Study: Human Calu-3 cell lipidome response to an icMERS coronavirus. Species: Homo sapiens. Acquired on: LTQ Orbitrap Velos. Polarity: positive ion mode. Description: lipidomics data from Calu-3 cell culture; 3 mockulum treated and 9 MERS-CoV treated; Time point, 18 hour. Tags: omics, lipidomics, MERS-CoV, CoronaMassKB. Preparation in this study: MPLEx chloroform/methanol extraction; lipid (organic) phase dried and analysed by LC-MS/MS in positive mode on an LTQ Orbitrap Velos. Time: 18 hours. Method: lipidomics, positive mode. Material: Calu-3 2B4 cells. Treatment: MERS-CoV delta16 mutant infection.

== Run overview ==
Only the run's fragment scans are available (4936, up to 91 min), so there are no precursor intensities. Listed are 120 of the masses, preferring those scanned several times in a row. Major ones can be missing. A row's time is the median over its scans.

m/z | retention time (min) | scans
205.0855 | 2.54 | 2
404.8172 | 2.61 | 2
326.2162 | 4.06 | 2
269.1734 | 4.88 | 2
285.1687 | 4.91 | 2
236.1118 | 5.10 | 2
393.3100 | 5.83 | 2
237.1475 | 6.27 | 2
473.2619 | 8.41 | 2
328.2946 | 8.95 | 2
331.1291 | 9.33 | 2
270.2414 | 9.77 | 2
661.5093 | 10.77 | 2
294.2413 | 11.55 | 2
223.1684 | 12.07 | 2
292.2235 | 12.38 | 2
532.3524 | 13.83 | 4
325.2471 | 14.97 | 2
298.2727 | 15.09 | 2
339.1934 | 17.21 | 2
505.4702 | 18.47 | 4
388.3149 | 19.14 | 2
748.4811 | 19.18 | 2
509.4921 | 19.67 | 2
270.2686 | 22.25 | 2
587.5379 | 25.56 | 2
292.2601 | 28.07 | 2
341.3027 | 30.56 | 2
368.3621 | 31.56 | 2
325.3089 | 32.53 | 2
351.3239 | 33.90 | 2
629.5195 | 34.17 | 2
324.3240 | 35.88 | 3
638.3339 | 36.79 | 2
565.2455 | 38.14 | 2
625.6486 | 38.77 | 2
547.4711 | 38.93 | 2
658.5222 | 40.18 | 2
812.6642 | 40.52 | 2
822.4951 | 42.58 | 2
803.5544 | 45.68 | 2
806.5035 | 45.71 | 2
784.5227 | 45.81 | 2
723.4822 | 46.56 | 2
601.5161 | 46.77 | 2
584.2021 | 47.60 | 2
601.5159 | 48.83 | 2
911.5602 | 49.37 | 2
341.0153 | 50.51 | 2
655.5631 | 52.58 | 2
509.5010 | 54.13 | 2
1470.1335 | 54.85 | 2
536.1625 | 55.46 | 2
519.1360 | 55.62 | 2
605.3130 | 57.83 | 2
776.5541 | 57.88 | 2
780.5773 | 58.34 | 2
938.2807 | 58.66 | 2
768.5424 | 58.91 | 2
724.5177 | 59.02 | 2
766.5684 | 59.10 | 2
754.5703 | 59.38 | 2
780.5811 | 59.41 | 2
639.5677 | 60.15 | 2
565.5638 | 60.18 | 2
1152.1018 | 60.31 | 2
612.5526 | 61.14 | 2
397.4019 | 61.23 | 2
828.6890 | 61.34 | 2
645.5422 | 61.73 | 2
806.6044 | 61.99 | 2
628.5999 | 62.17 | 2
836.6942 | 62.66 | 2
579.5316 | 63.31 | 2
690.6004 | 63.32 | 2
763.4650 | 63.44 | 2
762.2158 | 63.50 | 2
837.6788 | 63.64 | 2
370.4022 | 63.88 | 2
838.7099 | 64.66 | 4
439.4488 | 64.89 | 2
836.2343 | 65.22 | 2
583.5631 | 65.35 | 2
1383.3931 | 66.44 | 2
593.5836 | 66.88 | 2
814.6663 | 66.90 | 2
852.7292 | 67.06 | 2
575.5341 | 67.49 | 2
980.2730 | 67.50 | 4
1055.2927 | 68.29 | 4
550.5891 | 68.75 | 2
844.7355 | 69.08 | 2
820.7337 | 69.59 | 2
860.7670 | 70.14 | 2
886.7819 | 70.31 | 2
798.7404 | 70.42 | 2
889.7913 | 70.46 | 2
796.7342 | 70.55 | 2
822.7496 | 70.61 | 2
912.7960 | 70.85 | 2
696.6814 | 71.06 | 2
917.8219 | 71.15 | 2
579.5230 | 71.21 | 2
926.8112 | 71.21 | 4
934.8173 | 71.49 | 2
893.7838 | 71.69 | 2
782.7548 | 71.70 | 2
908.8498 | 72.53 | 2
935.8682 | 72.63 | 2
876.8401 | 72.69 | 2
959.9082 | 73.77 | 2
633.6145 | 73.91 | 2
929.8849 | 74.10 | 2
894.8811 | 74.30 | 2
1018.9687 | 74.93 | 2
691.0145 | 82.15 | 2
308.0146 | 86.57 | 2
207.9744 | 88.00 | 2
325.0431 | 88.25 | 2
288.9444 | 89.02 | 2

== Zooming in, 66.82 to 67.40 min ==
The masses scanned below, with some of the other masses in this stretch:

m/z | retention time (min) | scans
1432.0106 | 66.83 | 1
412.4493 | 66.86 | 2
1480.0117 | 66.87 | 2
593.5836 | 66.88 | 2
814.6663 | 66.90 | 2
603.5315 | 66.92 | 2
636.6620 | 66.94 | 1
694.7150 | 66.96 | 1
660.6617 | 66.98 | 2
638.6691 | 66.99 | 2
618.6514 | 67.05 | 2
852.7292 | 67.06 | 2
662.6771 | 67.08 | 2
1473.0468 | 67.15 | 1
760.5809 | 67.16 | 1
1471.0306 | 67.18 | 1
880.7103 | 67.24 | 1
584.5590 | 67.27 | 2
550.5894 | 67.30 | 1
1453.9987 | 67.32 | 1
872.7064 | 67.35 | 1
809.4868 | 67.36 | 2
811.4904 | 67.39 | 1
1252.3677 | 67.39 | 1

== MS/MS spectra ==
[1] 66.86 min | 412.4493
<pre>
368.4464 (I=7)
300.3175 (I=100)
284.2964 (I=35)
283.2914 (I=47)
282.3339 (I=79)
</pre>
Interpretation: Ion formula probably C27H58NO+. This scan alone may not settle the call. Some main peaks are unassigned, so the spectrum may be mixed.

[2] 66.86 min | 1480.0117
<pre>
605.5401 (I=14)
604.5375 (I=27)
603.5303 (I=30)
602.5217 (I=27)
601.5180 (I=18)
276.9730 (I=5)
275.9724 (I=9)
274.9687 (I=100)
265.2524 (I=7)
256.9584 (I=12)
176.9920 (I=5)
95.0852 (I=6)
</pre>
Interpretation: Ion formula probably C81H148NaO17P2+. What was isolated is the M+2 isotope of that ion.

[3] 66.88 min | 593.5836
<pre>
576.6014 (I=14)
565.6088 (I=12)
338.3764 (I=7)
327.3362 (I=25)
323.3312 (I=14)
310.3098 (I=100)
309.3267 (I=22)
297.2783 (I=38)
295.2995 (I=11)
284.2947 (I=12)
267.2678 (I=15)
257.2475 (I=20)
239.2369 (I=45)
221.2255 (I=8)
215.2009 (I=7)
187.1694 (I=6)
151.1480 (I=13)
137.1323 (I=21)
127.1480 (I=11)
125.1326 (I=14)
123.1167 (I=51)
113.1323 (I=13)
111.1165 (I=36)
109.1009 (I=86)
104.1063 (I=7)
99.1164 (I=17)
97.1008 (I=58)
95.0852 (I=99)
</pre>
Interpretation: Ion formula probably C39H77O3+. This scan alone may not settle the call. (p = 0.71).
Peak formulas, by exact mass:
- 95.0852 = C7H11+
- 97.1008 = C7H13+
- 99.1164 = C7H15+
- 109.1009 = C8H13+
- 111.1165 = C8H15+
- 113.1323 = C8H17+
- 123.1167 = C9H15+
- 125.1326 = C9H17+
- 127.1480 = C9H19+
- 137.1323 = C10H17+
- 151.1480 = C11H19+
- 187.1694 = C11H23O2+
- 215.2009 = C13H27O2+
- 221.2255 = C16H29+
- 239.2369 = C16H31O+
- 257.2475 = C16H33O2+
- 267.2678 = C18H35O+
- 295.2995 = C20H39O+
- 297.2783 = C19H37O2+
- 323.3312 = C22H43O+

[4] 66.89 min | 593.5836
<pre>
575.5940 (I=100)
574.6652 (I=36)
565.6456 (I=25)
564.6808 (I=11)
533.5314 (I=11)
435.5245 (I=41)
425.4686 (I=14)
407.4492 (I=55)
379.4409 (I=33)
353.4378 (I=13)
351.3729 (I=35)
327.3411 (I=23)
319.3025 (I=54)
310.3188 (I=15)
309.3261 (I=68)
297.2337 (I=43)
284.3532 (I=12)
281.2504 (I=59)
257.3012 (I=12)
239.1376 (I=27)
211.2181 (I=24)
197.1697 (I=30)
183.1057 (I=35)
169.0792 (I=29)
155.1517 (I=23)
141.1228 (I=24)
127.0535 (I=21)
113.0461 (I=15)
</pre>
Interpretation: Ion formula probably C39H77O3+. This scan alone may not settle the call.

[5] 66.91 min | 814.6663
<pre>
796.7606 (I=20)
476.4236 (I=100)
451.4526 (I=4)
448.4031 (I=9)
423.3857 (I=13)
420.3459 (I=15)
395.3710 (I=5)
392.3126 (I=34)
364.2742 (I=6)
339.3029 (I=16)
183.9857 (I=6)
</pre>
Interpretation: Composition C47H93NO7P+; not identified further. This scan alone may not settle the call. (p = 0.95).
Peak formulas, by exact mass:
- 339.3029 = C25H39+
- 420.3459 = C26H46NO3+
- 423.3857 = C30H49N+•
- 476.4236 = C27H59NO3P+

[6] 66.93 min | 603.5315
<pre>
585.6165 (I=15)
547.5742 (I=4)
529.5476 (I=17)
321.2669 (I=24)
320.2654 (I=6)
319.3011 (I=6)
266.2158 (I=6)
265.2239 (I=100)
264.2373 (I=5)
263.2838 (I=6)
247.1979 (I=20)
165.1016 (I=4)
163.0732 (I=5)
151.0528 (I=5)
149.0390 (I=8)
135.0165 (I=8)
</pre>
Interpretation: Ion formula probably C39H71O4+. Some main peaks are unassigned, so the spectrum may be mixed.

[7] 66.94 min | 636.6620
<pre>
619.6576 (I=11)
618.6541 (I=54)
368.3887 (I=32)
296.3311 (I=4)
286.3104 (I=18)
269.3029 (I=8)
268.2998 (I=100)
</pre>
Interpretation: [M+H]+ of C42H85NO2; a weak lead is N-[(2S,3R)-3-hydroxyoctadecan-2-yl]tetracosanamide, CCCCCCCCCCCCCCCCCCCCCCCC(=O)NC(C)C(O)CCCCCCCCCCCCCCC or something close to it. (p = 0.52).
Peak formulas, by exact mass:
- 268.2998 = C18H38N+
- 286.3104 = C18H40NO+
- 296.3311 = C20H42N+
- 368.3887 = C24H50NO+
- 618.6541 = C42H84NO+ (H2O lost)

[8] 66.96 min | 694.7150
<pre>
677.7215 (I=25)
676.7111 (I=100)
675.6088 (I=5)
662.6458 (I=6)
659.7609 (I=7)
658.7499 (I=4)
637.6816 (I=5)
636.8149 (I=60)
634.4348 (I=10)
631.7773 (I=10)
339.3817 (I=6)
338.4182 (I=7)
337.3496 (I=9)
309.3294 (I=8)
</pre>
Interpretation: Reads as inorganic or metal-containing ion. (p = 0.65)

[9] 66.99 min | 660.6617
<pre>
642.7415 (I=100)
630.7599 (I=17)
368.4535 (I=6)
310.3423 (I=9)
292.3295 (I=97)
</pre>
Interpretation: Composition C44H86NO2+; not identified further. This scan alone may not settle the call. Some main peaks are unassigned, so the spectrum may be mixed.

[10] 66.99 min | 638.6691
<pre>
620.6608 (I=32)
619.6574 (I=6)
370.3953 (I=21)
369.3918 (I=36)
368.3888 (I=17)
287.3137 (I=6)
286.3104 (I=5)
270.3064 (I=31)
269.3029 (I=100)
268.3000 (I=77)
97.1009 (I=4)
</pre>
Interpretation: Ion formula probably C42H86NO2+. What was isolated is the M+2 isotope of that ion.

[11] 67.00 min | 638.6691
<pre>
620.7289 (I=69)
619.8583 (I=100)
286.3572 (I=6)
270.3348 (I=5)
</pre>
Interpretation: Composition C42H86NO2+; not identified further. What was isolated is the M+2 isotope of that ion.

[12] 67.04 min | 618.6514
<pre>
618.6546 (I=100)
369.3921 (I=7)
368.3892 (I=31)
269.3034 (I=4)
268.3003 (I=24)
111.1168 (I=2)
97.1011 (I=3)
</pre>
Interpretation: Ion C42H84NO+, likely [M+H]+ of C42H83NO; structure open. (p = 0.72).
Peak formulas, by exact mass:
- 97.1011 = C7H13+
- 111.1168 = C8H15+
- 268.3003 = C18H38N+
- 368.3892 = C24H50NO+
- 618.6546 = precursor
Possible structures for C42H83NO [M+H]+ (probability):
- N-[(Z)-octadec-9-enyl]tetracosanamide, CCCCCCCCC=CCCCCCCCCNC(=O)CCCCCCCCCCCCCCCCCCCCCCC: 0.50
- something else: 0.50

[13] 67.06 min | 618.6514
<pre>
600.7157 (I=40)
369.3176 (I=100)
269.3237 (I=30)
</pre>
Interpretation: Composition C42H84NO+; not identified further. This scan alone may not settle the call.

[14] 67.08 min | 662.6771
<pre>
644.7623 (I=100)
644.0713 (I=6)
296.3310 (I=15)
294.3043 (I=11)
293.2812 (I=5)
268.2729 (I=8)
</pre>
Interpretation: Composition C44H88NO2+; not identified further. This scan alone may not settle the call. Some main peaks are unassigned, so the spectrum may be mixed.

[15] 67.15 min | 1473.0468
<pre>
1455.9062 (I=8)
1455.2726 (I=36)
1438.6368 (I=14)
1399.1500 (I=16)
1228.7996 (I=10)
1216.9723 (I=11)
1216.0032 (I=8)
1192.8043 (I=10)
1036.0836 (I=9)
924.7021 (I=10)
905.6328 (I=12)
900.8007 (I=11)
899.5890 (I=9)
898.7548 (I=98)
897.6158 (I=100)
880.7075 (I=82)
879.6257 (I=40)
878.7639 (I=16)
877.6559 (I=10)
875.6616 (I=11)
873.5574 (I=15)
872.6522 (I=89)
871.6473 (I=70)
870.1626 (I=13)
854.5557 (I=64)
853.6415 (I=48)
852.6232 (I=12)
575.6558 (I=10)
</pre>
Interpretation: Ion formula probably C81H152NO17P2+. Some main peaks are unassigned, so the spectrum may be mixed.

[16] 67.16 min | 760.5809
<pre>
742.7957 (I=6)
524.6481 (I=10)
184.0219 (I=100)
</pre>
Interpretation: Ion formula probably C42H83NO8P+. This scan alone may not settle the call.

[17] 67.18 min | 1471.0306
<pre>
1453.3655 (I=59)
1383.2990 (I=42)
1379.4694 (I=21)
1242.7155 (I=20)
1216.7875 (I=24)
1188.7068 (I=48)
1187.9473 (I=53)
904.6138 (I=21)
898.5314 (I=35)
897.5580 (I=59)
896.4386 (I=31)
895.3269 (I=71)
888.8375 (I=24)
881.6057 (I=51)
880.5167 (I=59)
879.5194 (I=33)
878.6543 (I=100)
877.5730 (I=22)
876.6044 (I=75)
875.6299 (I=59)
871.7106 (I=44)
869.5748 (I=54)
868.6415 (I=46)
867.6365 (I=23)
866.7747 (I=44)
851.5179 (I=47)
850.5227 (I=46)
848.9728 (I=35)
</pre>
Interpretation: Ion formula probably C81H150NO17P2+. Some main peaks are unassigned, so the spectrum may be mixed.

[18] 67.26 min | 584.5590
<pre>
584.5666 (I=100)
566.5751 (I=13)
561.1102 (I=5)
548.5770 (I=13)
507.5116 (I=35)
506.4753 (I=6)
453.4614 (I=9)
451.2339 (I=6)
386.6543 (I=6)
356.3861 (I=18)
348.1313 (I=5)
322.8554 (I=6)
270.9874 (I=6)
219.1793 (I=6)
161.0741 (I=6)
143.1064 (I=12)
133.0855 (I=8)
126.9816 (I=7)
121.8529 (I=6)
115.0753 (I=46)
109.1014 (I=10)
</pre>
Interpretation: Small ions: 143.1064 C8H15O2+, 115.0753 C6H11O2+, 109.1014 C8H13+.

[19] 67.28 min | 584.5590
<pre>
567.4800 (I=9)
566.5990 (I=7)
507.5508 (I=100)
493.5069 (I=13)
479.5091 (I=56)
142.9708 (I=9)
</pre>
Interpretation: [M+NH4]+ of C36H70O4; a weak lead is FAHFA 36:0, CCCCCCCCCCCCCCCCCC(=O)OC(CCCCCCCCC)CCCCCCCC(=O)O or something close to it. This scan alone may not settle the call. (p = 0.69).
Peak formulas, by exact mass:
- 507.5508 = C35H71O+ (CH3NO3 lost)

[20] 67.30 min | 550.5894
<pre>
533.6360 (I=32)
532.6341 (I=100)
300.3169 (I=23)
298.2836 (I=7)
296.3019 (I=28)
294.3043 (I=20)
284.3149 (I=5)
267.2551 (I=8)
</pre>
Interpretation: Composition C37H76NO+; not identified further. This scan alone may not settle the call.

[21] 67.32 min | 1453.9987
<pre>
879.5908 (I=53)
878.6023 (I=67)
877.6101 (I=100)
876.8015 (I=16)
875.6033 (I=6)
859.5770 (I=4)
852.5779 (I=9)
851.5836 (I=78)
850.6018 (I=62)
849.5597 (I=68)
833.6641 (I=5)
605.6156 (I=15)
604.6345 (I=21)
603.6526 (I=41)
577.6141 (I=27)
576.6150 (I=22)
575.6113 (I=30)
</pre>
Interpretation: Ion formula probably C79H146NaO17P2+. What was isolated is the M+2 isotope of that ion.

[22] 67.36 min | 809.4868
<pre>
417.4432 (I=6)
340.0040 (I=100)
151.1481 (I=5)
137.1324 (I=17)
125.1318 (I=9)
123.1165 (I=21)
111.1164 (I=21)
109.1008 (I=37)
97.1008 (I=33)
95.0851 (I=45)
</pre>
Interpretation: Small ions: 137.1324 C10H17+, 125.1318 C9H17+, 123.1165 C9H15+, 111.1164 C8H15+, 109.1008 C8H13+, 97.1008 C7H13+, 95.0851 C7H11+.

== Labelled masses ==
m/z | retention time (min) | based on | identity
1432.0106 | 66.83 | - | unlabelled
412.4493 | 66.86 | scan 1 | tentatively C27H58NO+ (the spectrum may be mixed)
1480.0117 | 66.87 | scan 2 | perhaps an isotope peak of C81H148NaO17P2+
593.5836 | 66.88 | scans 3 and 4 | tentatively C39H77O3+
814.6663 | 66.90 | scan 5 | probably C47H93NO7P+
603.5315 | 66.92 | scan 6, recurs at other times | tentatively C39H71O4+ (the spectrum may be mixed) (perhaps background, or a peak's tail)
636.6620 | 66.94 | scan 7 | tentatively N-[(2S,3R)-3-hydroxyoctadecan-2-yl]tetracosanamide or an isomer, C42H85NO2 [M+H]+
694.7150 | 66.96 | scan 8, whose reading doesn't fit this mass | unlabelled
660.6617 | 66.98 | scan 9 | probably C44H86NO2+ (the spectrum may be mixed)
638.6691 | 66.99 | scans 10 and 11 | perhaps an isotope peak of C42H86NO2+
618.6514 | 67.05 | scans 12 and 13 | probably C42H83NO [M+H]+
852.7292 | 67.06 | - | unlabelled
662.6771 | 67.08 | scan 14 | probably C44H88NO2+ (the spectrum may be mixed)
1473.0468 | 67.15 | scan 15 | tentatively C81H152NO17P2+ (the spectrum may be mixed)
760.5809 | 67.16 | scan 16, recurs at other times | tentatively C42H83NO8P+ (perhaps background, or a peak's tail)
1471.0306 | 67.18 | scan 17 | tentatively C81H150NO17P2+ (the spectrum may be mixed)
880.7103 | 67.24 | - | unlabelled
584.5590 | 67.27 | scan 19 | tentatively FAHFA 36:0 or an isomer, C36H70O4 [M+NH4]+
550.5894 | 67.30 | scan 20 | probably C37H76NO+
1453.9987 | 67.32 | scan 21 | perhaps an isotope peak of C79H146NaO17P2+
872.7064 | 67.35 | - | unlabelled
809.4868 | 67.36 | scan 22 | unlabelled
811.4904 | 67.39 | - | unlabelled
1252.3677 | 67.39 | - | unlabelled